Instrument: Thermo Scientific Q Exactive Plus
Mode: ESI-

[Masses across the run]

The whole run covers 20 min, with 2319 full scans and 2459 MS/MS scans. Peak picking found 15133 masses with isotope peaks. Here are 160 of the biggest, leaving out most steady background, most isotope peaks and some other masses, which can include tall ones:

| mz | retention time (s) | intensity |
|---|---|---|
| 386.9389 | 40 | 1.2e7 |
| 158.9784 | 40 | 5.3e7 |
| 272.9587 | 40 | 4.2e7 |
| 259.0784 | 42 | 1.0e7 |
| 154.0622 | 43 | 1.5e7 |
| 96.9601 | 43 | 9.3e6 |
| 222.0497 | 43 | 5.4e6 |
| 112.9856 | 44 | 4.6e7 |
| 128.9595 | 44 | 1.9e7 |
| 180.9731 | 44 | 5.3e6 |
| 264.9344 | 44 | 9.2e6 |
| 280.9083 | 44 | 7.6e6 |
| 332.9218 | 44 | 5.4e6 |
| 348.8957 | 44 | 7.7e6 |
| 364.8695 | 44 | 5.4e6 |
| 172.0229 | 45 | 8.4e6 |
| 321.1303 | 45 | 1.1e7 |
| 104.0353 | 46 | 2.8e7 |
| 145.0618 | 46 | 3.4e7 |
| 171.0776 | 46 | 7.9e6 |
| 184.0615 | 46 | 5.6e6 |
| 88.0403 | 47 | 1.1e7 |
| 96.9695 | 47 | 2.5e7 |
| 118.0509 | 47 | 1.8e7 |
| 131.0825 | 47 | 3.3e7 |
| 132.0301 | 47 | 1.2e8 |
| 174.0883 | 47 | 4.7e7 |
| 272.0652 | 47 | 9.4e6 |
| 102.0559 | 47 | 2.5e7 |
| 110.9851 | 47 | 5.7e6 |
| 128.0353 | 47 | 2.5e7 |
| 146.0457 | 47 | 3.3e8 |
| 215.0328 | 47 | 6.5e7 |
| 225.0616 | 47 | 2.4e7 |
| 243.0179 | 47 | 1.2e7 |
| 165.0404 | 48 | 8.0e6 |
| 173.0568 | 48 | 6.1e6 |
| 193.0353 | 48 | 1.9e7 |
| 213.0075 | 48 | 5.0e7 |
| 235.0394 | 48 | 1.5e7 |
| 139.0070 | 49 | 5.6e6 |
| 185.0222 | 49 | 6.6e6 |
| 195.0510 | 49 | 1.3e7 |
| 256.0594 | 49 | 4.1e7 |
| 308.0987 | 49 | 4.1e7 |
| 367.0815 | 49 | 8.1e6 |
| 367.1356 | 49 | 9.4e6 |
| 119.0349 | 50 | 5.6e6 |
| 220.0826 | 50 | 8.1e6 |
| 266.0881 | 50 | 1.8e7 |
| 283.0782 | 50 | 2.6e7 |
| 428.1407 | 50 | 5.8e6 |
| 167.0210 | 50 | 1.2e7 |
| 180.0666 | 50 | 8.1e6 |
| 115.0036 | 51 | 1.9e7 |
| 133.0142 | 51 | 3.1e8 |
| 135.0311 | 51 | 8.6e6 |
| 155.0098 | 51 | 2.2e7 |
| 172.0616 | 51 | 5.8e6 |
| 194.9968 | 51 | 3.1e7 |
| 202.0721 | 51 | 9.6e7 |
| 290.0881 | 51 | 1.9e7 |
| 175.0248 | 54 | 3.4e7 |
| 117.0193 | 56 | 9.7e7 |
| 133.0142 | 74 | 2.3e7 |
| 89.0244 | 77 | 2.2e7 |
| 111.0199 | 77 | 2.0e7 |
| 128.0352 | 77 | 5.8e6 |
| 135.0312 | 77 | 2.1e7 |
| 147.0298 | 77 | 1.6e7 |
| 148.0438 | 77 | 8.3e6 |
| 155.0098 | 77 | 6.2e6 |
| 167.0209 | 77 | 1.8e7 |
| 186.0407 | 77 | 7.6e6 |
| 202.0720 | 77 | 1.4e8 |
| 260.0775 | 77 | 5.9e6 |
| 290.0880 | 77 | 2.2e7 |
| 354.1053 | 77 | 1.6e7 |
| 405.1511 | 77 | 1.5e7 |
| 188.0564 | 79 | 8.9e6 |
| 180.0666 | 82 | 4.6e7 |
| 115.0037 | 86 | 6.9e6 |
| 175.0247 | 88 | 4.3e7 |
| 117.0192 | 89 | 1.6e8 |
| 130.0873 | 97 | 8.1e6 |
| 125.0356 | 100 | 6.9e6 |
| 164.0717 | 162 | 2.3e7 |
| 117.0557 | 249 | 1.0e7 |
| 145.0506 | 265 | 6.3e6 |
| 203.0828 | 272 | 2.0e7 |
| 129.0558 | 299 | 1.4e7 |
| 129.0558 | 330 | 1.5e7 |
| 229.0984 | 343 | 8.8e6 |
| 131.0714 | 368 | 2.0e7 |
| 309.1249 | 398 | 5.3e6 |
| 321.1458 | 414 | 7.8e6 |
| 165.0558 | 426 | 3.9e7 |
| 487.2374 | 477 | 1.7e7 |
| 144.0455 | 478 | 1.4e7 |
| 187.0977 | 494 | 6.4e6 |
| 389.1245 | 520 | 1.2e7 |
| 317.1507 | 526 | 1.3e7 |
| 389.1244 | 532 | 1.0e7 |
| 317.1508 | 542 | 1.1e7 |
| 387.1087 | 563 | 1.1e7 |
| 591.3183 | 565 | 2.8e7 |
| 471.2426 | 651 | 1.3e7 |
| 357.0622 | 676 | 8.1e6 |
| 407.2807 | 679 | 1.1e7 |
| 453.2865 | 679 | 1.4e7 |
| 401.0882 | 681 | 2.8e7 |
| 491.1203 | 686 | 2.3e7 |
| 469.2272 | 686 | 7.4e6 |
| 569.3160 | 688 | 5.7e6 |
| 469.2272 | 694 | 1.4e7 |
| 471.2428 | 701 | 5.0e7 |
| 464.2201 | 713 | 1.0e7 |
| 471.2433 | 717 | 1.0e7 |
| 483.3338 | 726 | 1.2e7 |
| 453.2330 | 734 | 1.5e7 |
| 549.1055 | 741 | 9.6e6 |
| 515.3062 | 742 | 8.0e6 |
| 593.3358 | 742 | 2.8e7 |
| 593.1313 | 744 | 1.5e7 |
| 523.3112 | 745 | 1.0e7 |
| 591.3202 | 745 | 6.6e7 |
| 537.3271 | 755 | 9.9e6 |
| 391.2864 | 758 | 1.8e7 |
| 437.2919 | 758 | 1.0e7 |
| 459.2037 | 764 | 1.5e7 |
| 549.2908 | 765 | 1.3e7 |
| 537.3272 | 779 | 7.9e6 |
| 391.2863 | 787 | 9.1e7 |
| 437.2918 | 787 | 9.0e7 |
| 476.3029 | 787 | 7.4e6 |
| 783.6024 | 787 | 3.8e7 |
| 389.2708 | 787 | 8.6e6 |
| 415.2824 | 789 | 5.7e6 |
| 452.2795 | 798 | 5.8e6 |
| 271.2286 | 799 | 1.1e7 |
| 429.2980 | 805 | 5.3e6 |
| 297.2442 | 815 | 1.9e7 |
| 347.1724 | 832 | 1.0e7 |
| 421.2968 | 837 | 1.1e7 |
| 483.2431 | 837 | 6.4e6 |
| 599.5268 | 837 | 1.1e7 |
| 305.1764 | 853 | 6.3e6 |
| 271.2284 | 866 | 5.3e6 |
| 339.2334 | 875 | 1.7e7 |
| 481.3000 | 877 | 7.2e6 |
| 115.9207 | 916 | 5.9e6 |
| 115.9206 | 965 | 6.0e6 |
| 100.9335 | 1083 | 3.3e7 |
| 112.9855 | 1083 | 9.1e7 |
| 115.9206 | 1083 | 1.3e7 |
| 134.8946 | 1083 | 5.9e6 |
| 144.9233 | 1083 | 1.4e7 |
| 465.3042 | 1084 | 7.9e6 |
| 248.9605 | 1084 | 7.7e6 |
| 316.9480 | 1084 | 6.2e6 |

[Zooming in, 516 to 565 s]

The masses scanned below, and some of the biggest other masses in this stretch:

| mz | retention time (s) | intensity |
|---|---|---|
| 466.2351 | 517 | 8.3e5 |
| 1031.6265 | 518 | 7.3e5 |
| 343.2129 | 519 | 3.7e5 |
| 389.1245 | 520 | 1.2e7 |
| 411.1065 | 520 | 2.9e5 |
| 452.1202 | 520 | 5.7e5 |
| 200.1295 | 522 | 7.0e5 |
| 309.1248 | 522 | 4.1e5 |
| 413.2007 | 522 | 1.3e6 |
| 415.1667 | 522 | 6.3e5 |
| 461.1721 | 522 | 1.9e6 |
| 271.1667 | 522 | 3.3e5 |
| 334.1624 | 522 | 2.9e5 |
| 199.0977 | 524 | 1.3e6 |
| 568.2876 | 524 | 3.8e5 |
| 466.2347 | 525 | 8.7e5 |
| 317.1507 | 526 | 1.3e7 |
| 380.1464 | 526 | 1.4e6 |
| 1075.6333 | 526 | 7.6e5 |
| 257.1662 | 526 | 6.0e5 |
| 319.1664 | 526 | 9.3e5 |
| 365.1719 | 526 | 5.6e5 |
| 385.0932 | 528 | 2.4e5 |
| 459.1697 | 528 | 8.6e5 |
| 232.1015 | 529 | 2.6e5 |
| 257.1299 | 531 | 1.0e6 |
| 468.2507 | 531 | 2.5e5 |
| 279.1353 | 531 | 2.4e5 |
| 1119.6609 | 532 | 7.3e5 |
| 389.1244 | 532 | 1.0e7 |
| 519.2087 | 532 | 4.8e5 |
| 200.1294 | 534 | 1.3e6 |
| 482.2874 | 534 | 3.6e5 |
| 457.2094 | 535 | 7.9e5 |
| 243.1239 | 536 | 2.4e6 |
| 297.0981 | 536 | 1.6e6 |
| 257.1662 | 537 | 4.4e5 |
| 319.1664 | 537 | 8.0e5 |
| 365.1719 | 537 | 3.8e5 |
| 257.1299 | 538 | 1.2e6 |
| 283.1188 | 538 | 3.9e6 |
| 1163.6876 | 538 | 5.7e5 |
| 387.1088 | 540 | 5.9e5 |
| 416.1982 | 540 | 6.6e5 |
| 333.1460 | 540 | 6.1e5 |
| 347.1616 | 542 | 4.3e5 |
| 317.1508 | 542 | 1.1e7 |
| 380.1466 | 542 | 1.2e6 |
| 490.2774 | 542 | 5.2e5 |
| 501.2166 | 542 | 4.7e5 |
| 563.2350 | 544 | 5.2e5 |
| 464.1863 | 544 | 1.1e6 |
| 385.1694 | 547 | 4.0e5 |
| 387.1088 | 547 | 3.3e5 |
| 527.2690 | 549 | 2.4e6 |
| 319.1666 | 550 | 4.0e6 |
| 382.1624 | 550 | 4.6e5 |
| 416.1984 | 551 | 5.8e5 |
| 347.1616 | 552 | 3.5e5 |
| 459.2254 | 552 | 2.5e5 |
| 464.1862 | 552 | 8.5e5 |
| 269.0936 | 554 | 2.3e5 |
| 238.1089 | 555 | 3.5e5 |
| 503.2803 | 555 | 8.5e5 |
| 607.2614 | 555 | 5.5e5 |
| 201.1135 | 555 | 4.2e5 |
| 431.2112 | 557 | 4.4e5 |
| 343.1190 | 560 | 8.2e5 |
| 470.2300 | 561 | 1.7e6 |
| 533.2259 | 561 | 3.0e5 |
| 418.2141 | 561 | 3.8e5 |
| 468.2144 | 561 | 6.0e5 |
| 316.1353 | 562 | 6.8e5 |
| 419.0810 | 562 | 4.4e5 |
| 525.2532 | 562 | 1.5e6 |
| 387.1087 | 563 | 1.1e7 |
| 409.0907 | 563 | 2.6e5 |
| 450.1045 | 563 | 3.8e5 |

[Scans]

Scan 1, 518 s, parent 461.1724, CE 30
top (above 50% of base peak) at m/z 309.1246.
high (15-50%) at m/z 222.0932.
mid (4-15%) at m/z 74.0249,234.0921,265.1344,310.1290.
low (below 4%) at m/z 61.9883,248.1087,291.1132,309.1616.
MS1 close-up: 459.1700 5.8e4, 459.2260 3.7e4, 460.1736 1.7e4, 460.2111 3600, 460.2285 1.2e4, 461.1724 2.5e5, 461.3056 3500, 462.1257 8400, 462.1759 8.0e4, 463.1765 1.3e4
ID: Best ion formula, uncertain: C26H25N2O6-.
Peak formulas, by exact mass:
m/z 309.1246 C18H17N2O3-
m/z 265.1344 C17H17N2O-
m/z 234.0921 C16H12NO-
m/z 74.0249 C2H4NO2-

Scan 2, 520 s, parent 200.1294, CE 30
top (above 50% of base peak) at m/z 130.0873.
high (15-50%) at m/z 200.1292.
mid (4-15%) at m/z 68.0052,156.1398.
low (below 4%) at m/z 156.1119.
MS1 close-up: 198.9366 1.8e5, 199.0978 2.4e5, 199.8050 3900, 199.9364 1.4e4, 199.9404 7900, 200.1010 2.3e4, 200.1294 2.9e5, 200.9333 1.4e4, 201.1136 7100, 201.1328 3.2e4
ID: Ion C10H18NO3-, likely [M-H]- of C10H19NO3; structure open.
Peak formulas, by exact mass:
m/z 200.1292 precursor
m/z 156.1398 C9H18NO- (CO2 lost)
m/z 130.0873 C6H12NO2- (C4H6O lost)
Candidates for C10H19NO3 [M-H]-, with the chance of each:
C4:0 N-Acyl Leucine, CCCC(=O)NC(CC(C)C)C(=O)O (18%)
N-butyryl-isoleucine, CCCC(=O)NC(C(=O)O)C(C)CC (3%)
none of these (79%)

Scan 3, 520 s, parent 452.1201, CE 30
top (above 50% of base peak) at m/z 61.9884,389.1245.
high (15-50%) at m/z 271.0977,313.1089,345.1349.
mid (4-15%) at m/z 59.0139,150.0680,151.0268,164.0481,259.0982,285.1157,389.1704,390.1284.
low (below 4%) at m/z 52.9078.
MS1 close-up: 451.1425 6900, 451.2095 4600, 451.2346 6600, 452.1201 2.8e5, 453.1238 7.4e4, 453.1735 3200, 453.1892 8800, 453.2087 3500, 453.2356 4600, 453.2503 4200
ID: Precursor ion composition C20H22NO11-; no structure assigned.
Peak formulas, by exact mass:
m/z 345.1349 C19H21O6-
m/z 313.1089 C18H17O5-
m/z 271.0977 C16H15O4-
m/z 259.0982 C15H15O4-
m/z 59.0139 C2H3O2-

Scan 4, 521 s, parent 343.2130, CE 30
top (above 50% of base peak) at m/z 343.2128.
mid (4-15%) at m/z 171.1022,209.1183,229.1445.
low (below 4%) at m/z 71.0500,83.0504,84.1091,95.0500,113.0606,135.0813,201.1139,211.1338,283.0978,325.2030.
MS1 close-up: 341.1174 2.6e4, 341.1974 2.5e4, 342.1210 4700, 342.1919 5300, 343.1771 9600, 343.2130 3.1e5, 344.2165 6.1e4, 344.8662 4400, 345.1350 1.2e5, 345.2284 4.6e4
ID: Ion formula C18H31O6-; adduct and structure open.
Peak formulas, by exact mass:
m/z 343.2128 precursor
m/z 325.2030 C18H29O5- (H2O lost)
m/z 229.1445 C12H21O4-
m/z 211.1338 C12H19O3-
m/z 209.1183 C12H17O3-
m/z 201.1139 C10H17O4-
m/z 171.1022 C9H15O3-
m/z 135.0813 C9H11O-
m/z 113.0606 C6H9O2-
m/z 95.0500 C6H7O-
m/z 83.0504 C5H7O-
m/z 71.0500 C4H7O-

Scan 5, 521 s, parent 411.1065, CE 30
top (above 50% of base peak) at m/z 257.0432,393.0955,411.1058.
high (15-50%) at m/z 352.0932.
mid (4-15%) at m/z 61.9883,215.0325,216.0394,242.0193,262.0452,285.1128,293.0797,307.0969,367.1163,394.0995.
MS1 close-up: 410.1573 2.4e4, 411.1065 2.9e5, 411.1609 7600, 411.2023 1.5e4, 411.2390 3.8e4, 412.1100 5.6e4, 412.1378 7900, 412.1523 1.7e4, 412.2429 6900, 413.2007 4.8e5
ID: Ion C20H20NaO8-, likely [M+Na-2H]- of C20H22O8; structure open. Another ion of the same compound would help confirm this.
Peak formulas, by exact mass:
m/z 411.1058 precursor
m/z 393.0955 C20H18NaO7- (H2O lost)
m/z 367.1163 C19H20NaO6- (CO2 lost)
m/z 352.0932 C18H17NaO6-•
m/z 307.0969 C19H15O4-
m/z 293.0797 C16H14NaO4-
m/z 285.1128 C17H17O4-
m/z 257.0432 C12H10NaO5-
m/z 215.0325 C10H8NaO4-

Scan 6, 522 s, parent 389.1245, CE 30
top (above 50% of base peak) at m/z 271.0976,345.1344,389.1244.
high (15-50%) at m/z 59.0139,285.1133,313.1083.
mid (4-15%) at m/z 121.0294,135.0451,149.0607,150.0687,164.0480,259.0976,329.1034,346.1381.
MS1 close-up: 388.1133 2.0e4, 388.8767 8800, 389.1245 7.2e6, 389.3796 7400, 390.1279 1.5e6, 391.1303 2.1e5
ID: Appears at about the same time as scan 5, and together they fit one molecule, C20H22O8, as [M+Na-2H]- there and [M-H]- here. So this ion is probably C20H21O8-.
Peak formulas, by exact mass:
m/z 389.1244 precursor
m/z 345.1344 C19H21O6- (CO2 lost)
m/z 329.1034 C18H17O6- (C2H4O2 lost)
m/z 313.1083 C18H17O5- (C2H4O3 lost)
m/z 285.1133 C17H17O4-
m/z 271.0976 C16H15O4-
m/z 259.0976 C15H15O4-
m/z 150.0687 C9H10O2-•
m/z 149.0607 C9H9O2-
m/z 135.0451 C8H7O2-
m/z 121.0294 C7H5O2-
m/z 59.0139 C2H3O2-

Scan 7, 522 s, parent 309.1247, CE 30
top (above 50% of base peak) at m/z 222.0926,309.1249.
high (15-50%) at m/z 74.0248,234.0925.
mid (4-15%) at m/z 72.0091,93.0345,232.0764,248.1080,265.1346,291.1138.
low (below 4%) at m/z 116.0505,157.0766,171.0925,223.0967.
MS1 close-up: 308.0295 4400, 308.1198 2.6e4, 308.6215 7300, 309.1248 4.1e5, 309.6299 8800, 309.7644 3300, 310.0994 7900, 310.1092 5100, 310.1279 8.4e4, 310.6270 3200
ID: Ion formula C18H17N2O3-; adduct and structure open.
Peak formulas, by exact mass:
m/z 309.1249 precursor
m/z 291.1138 C18H15N2O2- (H2O lost)
m/z 265.1346 C17H17N2O- (CO2 lost)
m/z 248.1080 C17H14NO- (CH3NO2 lost)
m/z 234.0925 C16H12NO- (C2H5NO2 lost)
m/z 232.0764 C16H10NO- (C2H7NO2 lost)
m/z 222.0926 C15H12NO- (C3H5NO2 lost)
m/z 171.0925 C11H11N2-
m/z 93.0345 C6H5O-
m/z 74.0248 C2H4NO2-
m/z 72.0091 C2H2NO2-

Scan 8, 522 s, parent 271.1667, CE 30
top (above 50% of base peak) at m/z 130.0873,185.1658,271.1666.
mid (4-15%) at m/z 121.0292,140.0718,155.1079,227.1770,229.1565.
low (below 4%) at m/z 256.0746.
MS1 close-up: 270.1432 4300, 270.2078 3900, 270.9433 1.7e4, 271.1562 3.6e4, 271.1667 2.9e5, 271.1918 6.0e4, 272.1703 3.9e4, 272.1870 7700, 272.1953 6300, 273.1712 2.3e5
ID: Ion C13H23N2O4-, likely [M-H]- of C13H24N2O4; structure open. Class: Carboxylic acids and derivatives.
Peak formulas, by exact mass:
m/z 271.1666 precursor
m/z 229.1565 C11H21N2O3- (C2H2O lost)
m/z 227.1770 C12H23N2O2- (CO2 lost)
m/z 185.1658 C10H21N2O- (C3H2O3 lost)
m/z 155.1079 C9H15O2-
m/z 140.0718 C7H10NO2-
m/z 130.0873 C6H12NO2-
m/z 121.0292 C7H5O2-

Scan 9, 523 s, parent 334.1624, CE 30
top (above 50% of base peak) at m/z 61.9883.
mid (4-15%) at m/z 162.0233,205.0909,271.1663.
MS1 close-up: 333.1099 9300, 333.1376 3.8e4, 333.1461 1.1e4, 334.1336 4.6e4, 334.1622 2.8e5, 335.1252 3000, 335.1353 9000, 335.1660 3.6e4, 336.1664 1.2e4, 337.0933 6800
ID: Appears at about the same time as scan 8, and the two masses fit one molecule, C13H24N2O4, as [M-H]- there and [M+NO3]- here. Going by this scan only: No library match. Ranked ion formulas (unconfirmed): C13H24N3O7- 0.35.

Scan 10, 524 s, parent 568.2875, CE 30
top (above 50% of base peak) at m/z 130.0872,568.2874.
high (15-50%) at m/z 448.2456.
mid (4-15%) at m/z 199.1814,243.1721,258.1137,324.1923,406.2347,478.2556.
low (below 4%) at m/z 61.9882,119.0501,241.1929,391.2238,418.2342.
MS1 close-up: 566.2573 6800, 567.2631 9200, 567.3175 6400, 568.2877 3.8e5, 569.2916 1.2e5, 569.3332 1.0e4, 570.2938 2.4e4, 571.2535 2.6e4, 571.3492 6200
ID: Ion C27H42N3O10-, likely [M-H]- of C27H43N3O10; structure open.
Peak formulas, by exact mass:
m/z 568.2874 precursor
m/z 478.2556 C24H36N3O7- (C3H6O3 lost)
m/z 448.2456 C23H34N3O6-
m/z 418.2342 C22H32N3O5-
m/z 406.2347 C21H32N3O5-
m/z 391.2238 C21H31N2O5-
m/z 324.1923 C16H26N3O4-
m/z 258.1137 C15H16NO3-
m/z 243.1721 C12H23N2O3-
m/z 241.1929 C13H25N2O2-
m/z 199.1814 C11H23N2O-
m/z 130.0872 C6H12NO2-
m/z 119.0501 C8H7O-

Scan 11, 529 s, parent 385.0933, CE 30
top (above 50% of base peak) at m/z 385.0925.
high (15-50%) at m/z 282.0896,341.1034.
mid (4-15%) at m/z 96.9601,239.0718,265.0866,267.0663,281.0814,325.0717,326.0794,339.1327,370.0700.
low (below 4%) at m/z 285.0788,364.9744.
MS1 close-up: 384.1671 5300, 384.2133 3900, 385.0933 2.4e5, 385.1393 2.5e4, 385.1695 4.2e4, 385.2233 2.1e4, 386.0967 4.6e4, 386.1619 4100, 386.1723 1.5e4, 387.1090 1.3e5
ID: Ion formula C20H17O8-; adduct and structure open.
Peak formulas, by exact mass:
m/z 385.0925 precursor
m/z 370.0700 C19H14O8-•
m/z 341.1034 C19H17O6- (CO2 lost)
m/z 326.0794 C18H14O6-•
m/z 325.0717 C18H13O6- (C2H4O2 lost)
m/z 282.0896 C17H14O4-•
m/z 281.0814 C17H13O4-
m/z 267.0663 C16H11O4-
m/z 265.0866 C17H13O3-
m/z 239.0718 C15H11O3-

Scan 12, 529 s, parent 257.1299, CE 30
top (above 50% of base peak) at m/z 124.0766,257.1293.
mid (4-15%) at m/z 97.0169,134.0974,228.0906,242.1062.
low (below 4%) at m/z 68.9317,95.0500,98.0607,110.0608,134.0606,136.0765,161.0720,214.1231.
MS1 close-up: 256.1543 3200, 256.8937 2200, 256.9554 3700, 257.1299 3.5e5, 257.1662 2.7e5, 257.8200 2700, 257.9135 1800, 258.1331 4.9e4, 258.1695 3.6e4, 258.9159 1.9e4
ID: Best ion formula, uncertain: C15H17N2O2-.
Peak formulas, by exact mass:
m/z 257.1293 precursor
m/z 242.1062 C14H14N2O2-•
m/z 228.0906 C13H12N2O2-•
m/z 214.1231 C14H16NO- (HNCO lost)
m/z 161.0720 C9H9N2O- (C6H8O lost)
m/z 136.0765 C8H10NO-
m/z 134.0974 C9H12N-
m/z 124.0766 C7H10NO-
m/z 97.0169 C4H3NO2-•
m/z 95.0500 C6H7O-

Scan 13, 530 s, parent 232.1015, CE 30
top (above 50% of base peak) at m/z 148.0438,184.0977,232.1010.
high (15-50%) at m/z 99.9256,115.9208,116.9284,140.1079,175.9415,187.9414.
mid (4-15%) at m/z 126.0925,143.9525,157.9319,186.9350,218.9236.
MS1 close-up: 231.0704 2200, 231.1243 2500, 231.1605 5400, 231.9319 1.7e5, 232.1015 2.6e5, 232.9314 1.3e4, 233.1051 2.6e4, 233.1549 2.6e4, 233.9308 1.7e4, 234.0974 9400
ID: Ion C10H18NO3S-, likely [M-H]- of C10H19NO3S; structure open.
Peak formulas, by exact mass:
m/z 232.1010 precursor
m/z 184.0977 C9H14NO3- (CH4S lost)
m/z 148.0438 C5H10NO2S- (C5H8O lost)
m/z 140.1079 C8H14NO- (C2H4O2S lost)
m/z 126.0925 C7H12NO-
Candidates for C10H19NO3S [M-H]-, with the chance of each:
Met-C5:0, CCCCC(=O)NC(CCSC)C(=O)O (in silico) (11%)
2-(3-methylbutanoylamino)-4-methylsulfanylbutanoic acid, CSCCC(NC(=O)CC(C)C)C(=O)O (in silico) (7%)
none of these (82%)

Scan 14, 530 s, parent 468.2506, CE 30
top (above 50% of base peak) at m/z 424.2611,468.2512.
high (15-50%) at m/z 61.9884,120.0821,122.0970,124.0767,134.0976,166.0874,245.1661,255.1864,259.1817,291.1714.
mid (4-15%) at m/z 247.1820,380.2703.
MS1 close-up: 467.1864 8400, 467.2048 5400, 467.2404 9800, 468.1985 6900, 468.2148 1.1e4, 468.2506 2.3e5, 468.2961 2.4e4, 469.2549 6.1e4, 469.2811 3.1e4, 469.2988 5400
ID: Best ion formula, uncertain: C26H34N3O5-.
Peak formulas, by exact mass:
m/z 468.2512 precursor
m/z 424.2611 C25H34N3O3- (CO2 lost)
m/z 380.2703 C24H34N3O- (C2O4 lost)
m/z 291.1714 C16H23N2O3-
m/z 259.1817 C16H23N2O-
m/z 255.1864 C17H23N2-
m/z 247.1820 C15H23N2O-
m/z 245.1661 C15H21N2O-
m/z 166.0874 C9H12NO2-
m/z 134.0976 C9H12N-
m/z 124.0767 C7H10NO-
m/z 122.0970 C8H12N-
m/z 120.0821 C8H10N-

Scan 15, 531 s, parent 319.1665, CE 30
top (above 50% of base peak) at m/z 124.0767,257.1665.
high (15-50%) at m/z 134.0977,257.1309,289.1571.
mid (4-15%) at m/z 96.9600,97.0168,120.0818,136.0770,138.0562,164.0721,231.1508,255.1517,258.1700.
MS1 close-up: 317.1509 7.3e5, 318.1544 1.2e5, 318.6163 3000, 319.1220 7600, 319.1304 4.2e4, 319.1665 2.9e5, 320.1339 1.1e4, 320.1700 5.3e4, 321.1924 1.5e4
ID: Best ion formula, uncertain: C17H23N2O4-.
Peak formulas, by exact mass:
m/z 257.1665 C16H21N2O- (CH2O3 lost)
m/z 231.1508 C14H19N2O- (C3H4O3 lost)
m/z 164.0721 C9H10NO2-
m/z 138.0562 C7H8NO2-
m/z 136.0770 C8H10NO-
m/z 134.0977 C9H12N-
m/z 124.0767 C7H10NO-
m/z 120.0818 C8H10N-

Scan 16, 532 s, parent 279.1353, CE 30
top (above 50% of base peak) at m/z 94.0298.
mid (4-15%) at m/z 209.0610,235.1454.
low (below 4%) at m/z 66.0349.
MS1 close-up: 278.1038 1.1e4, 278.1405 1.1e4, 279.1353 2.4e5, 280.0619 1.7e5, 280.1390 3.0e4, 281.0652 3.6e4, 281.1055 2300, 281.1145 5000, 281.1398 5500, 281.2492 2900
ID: Best ion formula, uncertain: C14H19N2O4-.
Peak formulas, by exact mass:
m/z 235.1454 C13H19N2O2- (CO2 lost)
m/z 94.0298 C5H4NO-

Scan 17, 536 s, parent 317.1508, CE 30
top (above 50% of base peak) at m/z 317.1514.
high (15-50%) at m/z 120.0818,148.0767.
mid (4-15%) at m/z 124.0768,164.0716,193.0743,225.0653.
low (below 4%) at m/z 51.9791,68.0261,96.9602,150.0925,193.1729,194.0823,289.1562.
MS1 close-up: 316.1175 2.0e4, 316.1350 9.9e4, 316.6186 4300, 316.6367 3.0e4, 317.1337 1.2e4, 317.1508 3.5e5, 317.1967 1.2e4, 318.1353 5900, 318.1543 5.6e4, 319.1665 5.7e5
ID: Best ion formula, uncertain: C17H21N2O4-.
Peak formulas, by exact mass:
m/z 317.1514 precursor
m/z 289.1562 C16H21N2O3- (CO lost)
m/z 194.0823 C10H12NO3-
m/z 193.0743 C10H11NO3-•
m/z 164.0716 C9H10NO2-
m/z 150.0925 C9H12NO-
m/z 148.0767 C9H10NO-
m/z 124.0768 C7H10NO-
m/z 120.0818 C8H10N-

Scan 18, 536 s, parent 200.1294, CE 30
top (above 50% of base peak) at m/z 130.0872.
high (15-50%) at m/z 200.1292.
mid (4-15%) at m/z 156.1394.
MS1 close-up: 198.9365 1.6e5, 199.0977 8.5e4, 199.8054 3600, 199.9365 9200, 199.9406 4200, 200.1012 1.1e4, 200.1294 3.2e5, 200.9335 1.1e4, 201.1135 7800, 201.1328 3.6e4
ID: Ion C10H18NO3-, likely [M-H]- of C10H19NO3; structure open.
Peak formulas, by exact mass:
m/z 200.1292 precursor
m/z 156.1394 C9H18NO- (CO2 lost)
m/z 130.0872 C6H12NO2- (C4H6O lost)
Candidates for C10H19NO3 [M-H]-, with the chance of each:
C4:0 N-Acyl Leucine, CCCC(=O)NC(CC(C)C)C(=O)O (19%)
N-butyryl-isoleucine, CCCC(=O)NC(C(=O)O)C(C)CC (3%)
none of these (78%)

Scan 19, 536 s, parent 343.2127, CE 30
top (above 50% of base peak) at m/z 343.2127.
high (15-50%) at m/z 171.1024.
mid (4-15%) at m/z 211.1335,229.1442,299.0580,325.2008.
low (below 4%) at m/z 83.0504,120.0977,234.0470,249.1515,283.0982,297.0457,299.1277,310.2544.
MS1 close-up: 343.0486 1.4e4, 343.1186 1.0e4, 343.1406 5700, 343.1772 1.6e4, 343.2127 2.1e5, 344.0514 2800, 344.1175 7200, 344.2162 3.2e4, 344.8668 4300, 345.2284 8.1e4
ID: Ion formula C18H31O6-; adduct and structure open.
Peak formulas, by exact mass:
m/z 343.2127 precursor
m/z 325.2008 C18H29O5- (H2O lost)
m/z 229.1442 C12H21O4-
m/z 211.1335 C12H19O3-
m/z 171.1024 C9H15O3-
m/z 83.0504 C5H7O-

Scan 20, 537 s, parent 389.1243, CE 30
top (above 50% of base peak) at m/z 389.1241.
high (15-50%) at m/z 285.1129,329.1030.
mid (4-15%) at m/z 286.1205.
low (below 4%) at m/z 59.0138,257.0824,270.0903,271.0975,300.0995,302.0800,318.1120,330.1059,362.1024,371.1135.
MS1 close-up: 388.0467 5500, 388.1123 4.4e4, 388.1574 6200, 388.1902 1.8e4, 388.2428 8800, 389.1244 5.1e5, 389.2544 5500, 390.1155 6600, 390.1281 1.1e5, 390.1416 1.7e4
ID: Ion formula C20H21O8-; adduct and structure open.
Peak formulas, by exact mass:
m/z 389.1241 precursor
m/z 371.1135 C20H19O7- (H2O lost)
m/z 329.1030 C18H17O6- (C2H4O2 lost)
m/z 286.1205 C17H18O4-•
m/z 285.1129 C17H17O4-
m/z 271.0975 C16H15O4-
m/z 270.0903 C16H14O4-•
m/z 257.0824 C15H13O4-
m/z 59.0138 C2H3O2-

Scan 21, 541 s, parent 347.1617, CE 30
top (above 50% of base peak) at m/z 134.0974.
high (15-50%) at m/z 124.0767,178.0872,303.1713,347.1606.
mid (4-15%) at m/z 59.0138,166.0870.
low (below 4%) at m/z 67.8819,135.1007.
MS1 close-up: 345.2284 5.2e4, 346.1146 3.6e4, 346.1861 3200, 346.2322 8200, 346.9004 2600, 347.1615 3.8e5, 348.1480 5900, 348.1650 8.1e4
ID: Precursor ion composition C18H23N2O5-; no structure assigned.
Peak formulas, by exact mass:
m/z 347.1606 precursor
m/z 303.1713 C17H23N2O3- (CO2 lost)
m/z 178.0872 C10H12NO2-
m/z 166.0870 C9H12NO2-
m/z 134.0974 C9H12N-
m/z 124.0767 C7H10NO-
m/z 59.0138 C2H3O2-

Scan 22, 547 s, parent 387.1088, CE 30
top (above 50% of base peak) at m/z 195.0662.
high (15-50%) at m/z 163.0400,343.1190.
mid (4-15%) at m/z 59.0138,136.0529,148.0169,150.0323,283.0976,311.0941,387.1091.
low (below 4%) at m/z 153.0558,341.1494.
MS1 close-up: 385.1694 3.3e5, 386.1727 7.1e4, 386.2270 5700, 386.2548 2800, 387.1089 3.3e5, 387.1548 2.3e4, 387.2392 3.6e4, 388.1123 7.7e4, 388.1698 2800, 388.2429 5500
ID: Ion C20H19O8-, likely [M-H]- of C20H20O8; structure open.
Peak formulas, by exact mass:
m/z 387.1091 precursor
m/z 343.1190 C19H19O6- (CO2 lost)
m/z 283.0976 C17H15O4-
m/z 195.0662 C10H11O4-
m/z 163.0400 C9H7O3-
m/z 59.0138 C2H3O2-

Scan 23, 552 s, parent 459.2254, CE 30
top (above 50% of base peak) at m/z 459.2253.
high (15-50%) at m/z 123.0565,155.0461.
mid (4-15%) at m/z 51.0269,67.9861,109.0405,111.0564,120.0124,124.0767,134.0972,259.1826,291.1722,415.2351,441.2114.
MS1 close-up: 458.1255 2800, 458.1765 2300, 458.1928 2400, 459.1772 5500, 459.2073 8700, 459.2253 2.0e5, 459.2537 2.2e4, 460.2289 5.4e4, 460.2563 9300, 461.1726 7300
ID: Ion C23H31N4O6-, likely [M-H]- of C23H32N4O6; structure open.
Peak formulas, by exact mass:
m/z 459.2253 precursor
m/z 415.2351 C22H31N4O4- (CO2 lost)
m/z 291.1722 C16H23N2O3-
m/z 155.0461 C6H7N2O3-
m/z 134.0972 C9H12N-
m/z 124.0767 C7H10NO-
m/z 123.0565 C6H7N2O-
m/z 111.0564 C5H7N2O-
m/z 109.0405 C5H5N2O-

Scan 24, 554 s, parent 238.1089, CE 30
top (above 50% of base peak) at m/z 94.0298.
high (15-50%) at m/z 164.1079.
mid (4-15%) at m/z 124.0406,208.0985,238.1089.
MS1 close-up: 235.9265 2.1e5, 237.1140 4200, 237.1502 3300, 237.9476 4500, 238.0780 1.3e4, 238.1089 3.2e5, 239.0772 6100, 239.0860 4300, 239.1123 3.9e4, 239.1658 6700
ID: Ion C12H16NO4-, likely [M-H]- of C12H17NO4; structure open.
Peak formulas, by exact mass:
m/z 238.1089 precursor
m/z 208.0985 C11H14NO3- (CH2O lost)
m/z 164.1079 C10H14NO- (C2H2O3 lost)
m/z 124.0406 C6H6NO2-
m/z 94.0298 C5H4NO-
Candidates for C12H17NO4 [M-H]-, with the chance of each:
1-(5-carboxypentyl)pyrraline, O=Cc1ccc(CO)n1CCCCCC(=O)O (17%)
2-[2-formyl-5-(hydroxymethyl)pyrrol-1-yl]hexanoic acid, CCCCC(C(=O)O)n1c(C=O)ccc1CO (6%)
CC(C)CC(C(=O)O)n1c(C=O)ccc1CO (in silico) (5%)
none of these (72%)

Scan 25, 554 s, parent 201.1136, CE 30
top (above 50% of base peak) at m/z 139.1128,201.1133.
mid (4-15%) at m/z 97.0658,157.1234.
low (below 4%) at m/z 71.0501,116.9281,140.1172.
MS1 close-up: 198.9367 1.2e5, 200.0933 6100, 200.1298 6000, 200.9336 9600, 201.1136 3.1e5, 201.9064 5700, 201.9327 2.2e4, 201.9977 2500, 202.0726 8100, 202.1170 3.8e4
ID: Ion C10H17O4-, likely [M-H]- of C10H18O4; structure open. Class: Fatty Acyls.
Peak formulas, by exact mass:
m/z 201.1133 precursor
m/z 157.1234 C9H17O2- (CO2 lost)
m/z 139.1128 C9H15O- (CH2O3 lost)
m/z 97.0658 C6H9O-

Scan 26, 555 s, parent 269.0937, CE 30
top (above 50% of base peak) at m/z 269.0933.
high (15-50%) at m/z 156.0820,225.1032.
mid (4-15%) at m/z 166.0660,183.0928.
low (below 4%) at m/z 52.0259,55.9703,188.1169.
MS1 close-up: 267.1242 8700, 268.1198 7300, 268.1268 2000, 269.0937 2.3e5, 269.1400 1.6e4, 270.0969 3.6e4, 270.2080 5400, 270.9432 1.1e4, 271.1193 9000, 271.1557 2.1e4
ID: Ion C15H13N2O3-, likely [M-H]- of C15H14N2O3; structure open.
Peak formulas, by exact mass:
m/z 269.0933 precursor
m/z 225.1032 C14H13N2O- (CO2 lost)
m/z 183.0928 C12H11N2- (C3H2O3 lost)
m/z 166.0660 C12H8N-
m/z 156.0820 C11H10N-
Candidates for C15H14N2O3 [M-H]-, with the chance of each:
2-(carbamoylamino)-2,2-diphenylacetic acid, NC(=O)NC(C(=O)O)(c1ccccc1)c1ccccc1 (6%)
CC(=O)c1cnc(Cc2ccc(C)cc2)nc1C(=O)O (4%)
CC(=O)N1CCc2cc3nc(C(=O)O)cc(C)c3cc21 (in silico) (3%)
none of these (87%)

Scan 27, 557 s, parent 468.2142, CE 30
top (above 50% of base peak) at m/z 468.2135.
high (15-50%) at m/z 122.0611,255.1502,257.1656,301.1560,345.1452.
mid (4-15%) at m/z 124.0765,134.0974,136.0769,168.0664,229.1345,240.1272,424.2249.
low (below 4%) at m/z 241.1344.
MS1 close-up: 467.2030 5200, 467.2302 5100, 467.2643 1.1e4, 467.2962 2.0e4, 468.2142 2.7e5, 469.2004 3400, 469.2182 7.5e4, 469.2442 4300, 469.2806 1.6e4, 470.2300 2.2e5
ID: Ion C25H30N3O6-, likely [M-H]- of C25H31N3O6; structure open.
Peak formulas, by exact mass:
m/z 468.2135 precursor
m/z 424.2249 C24H30N3O4- (CO2 lost)
m/z 345.1452 C18H21N2O5-
m/z 301.1560 C17H21N2O3-
m/z 257.1656 C16H21N2O-
m/z 255.1502 C16H19N2O-
m/z 241.1344 C15H17N2O-
m/z 240.1272 C15H16N2O-•
m/z 229.1345 C14H17N2O-
m/z 168.0664 C8H10NO3-
m/z 136.0769 C8H10NO-
m/z 134.0974 C9H12N-
m/z 124.0765 C7H10NO-
m/z 122.0611 C7H8NO-

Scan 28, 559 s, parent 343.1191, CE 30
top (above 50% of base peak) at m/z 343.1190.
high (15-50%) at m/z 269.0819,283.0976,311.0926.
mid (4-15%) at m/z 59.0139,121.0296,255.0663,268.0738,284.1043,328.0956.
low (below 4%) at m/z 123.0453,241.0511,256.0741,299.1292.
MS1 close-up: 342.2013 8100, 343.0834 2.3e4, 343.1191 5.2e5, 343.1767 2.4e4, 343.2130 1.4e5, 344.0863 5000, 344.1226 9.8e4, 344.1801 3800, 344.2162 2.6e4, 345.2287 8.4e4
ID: Ion formula C19H19O6-; adduct and structure open.
Peak formulas, by exact mass:
m/z 343.1190 precursor
m/z 328.0956 C18H16O6-•
m/z 311.0926 C18H15O5- (CH4O lost)
m/z 299.1292 C18H19O4- (CO2 lost)
m/z 284.1043 C17H16O4-•
m/z 283.0976 C17H15O4- (C2H4O2 lost)
m/z 269.0819 C16H13O4- (C3H6O2 lost)
m/z 268.0738 C16H12O4-•
m/z 255.0663 C15H11O4- (C4H8O2 lost)
m/z 241.0511 C14H9O4-
m/z 123.0453 C7H7O2-
m/z 121.0296 C7H5O2-
m/z 59.0139 C2H3O2-

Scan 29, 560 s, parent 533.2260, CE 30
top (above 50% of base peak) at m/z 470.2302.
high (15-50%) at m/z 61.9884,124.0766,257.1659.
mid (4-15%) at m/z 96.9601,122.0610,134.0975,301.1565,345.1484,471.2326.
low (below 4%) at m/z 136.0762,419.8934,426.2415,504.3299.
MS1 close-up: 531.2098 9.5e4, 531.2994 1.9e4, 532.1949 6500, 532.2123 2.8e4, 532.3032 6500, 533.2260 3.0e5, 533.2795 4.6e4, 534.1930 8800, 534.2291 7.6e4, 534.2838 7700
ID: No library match. No confident formula.

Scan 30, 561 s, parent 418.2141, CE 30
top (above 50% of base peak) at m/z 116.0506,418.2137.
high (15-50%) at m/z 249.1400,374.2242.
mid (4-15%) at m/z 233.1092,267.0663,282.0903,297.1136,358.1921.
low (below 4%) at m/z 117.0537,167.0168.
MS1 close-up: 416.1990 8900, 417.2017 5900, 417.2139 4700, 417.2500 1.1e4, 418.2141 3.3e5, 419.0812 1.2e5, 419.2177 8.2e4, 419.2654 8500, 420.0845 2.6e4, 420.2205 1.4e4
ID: Ion formula C25H28N3O3-; adduct and structure open.
Peak formulas, by exact mass:
m/z 418.2137 precursor
m/z 374.2242 C24H28N3O- (CO2 lost)
m/z 358.1921 C23H24N3O- (C2H4O2 lost)
m/z 249.1400 C17H17N2-
m/z 233.1092 C16H13N2-
m/z 116.0506 C8H6N-

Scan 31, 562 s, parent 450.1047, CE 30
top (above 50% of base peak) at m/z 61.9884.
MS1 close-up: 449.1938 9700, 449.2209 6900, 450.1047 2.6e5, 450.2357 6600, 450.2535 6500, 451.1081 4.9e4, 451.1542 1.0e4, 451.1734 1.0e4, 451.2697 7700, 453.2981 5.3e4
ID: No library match. No confident formula.

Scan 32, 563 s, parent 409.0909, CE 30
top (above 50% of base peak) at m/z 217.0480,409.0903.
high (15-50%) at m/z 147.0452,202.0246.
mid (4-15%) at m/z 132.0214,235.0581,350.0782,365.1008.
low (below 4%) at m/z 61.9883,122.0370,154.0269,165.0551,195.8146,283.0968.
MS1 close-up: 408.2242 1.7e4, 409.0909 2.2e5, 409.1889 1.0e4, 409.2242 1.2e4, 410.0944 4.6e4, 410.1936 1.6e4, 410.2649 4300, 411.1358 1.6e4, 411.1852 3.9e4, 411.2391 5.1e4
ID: Ion C20H18NaO8-, likely [M+Na-2H]- of C20H20O8; structure open. Another ion of the same compound would help confirm this.
Peak formulas, by exact mass:
m/z 409.0903 precursor
m/z 365.1008 C19H18NaO6- (CO2 lost)
m/z 283.0968 C17H15O4-
m/z 235.0581 C10H12NaO5-
m/z 217.0480 C10H10NaO4-
m/z 202.0246 C9H7NaO4-•
m/z 165.0551 C9H9O3-
m/z 147.0452 C9H7O2-

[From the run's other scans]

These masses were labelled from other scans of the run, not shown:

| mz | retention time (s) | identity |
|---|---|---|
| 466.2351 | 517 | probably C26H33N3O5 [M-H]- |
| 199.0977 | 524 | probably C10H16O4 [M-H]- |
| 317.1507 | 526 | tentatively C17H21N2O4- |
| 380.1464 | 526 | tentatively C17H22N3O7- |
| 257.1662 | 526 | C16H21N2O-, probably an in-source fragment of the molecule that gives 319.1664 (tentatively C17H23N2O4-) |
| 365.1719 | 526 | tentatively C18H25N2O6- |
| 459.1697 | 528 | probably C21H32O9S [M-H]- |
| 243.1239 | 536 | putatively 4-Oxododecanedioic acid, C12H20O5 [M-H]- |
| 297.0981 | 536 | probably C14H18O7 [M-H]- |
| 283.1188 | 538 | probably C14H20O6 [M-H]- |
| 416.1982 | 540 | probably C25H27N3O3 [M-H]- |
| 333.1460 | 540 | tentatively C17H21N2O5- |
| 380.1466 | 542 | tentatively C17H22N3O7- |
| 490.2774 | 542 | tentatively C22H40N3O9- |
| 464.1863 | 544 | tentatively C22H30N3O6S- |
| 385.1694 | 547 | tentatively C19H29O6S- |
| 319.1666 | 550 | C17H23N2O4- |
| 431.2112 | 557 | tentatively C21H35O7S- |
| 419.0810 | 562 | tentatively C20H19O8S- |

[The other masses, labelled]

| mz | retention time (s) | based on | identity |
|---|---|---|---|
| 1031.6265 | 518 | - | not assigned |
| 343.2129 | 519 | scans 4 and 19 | C18H31O6- |
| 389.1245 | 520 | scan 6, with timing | probably [M-H]- of the molecule that gives 411.1065 (C20H22O8) |
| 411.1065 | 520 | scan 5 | probably C20H22O8 [M+Na-2H]- |
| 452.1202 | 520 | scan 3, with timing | probably [M+NO3]- of the molecule that gives 411.1065 (C20H22O8) |
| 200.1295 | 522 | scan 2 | probably C10H19NO3 [M-H]- |
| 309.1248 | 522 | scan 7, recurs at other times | C18H17N2O3- (perhaps background, or a peak's tail) |
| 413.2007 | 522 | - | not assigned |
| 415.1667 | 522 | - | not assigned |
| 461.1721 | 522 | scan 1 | tentatively C26H25N2O6- |
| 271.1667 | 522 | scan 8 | probably C13H24N2O4 [M-H]- |
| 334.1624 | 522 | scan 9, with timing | probably [M+NO3]- of the molecule that gives 271.1667 (C13H24N2O4) |
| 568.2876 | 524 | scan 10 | probably C27H43N3O10 [M-H]- |
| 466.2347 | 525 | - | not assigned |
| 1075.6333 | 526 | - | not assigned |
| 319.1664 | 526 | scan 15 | tentatively C17H23N2O4- |
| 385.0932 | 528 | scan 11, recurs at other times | C20H17O8- (perhaps background, or a peak's tail) |
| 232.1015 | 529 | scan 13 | probably C10H19NO3S [M-H]- |
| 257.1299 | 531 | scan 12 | tentatively C15H17N2O2- |
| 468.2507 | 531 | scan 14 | tentatively C26H34N3O5- |
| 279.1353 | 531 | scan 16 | tentatively C14H19N2O4- |
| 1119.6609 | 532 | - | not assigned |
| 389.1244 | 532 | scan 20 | C20H21O8- |
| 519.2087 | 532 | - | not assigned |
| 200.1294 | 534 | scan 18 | probably C10H19NO3 [M-H]- |
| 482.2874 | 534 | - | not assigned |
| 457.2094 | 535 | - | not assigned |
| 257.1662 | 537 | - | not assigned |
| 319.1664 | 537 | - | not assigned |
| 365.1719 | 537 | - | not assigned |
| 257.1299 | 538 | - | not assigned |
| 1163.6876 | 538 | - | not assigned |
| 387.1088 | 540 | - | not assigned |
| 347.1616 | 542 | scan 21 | C18H23N2O5- |
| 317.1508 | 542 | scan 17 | tentatively C17H21N2O4- |
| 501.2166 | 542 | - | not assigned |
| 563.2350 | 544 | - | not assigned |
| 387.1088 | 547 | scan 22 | probably C20H20O8 [M-H]- |
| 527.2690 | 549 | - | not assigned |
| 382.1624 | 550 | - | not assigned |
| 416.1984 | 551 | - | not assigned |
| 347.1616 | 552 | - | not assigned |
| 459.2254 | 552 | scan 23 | probably C23H32N4O6 [M-H]- |
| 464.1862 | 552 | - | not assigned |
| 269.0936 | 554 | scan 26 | probably C15H14N2O3 [M-H]- |
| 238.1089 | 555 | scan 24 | probably C12H17NO4 [M-H]- |
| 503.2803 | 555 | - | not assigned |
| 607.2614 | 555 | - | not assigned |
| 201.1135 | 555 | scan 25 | probably C10H18O4 [M-H]- |
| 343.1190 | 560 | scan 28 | C19H19O6- |
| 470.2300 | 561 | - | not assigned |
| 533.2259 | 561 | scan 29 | not assigned |
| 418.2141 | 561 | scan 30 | C25H28N3O3- |
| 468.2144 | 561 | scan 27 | probably C25H31N3O6 [M-H]- |
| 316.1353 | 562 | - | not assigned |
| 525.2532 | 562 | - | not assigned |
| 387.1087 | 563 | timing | probably [M-H]- of the molecule that gives 409.0907 (C20H20O8) |
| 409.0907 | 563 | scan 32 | probably C20H20O8 [M+Na-2H]- |
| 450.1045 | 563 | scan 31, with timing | probably [M+NO3]- of the molecule that gives 409.0907 (C20H20O8) |

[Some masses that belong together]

- At 520 s, 3 masses probably come from one molecule, C20H22O8: 411.1065 [M+Na-2H]-, 389.1245 [M-H]- and 452.1202 [M+NO3]-.
- At 522 s, 2 masses probably come from one molecule, C13H24N2O4: 271.1667 [M-H]- and 334.1624 [M+NO3]-.
- At 563 s, 3 masses probably come from one molecule, C20H20O8: 409.0907 [M+Na-2H]-, 387.1087 [M-H]- and 450.1045 [M+NO3]-.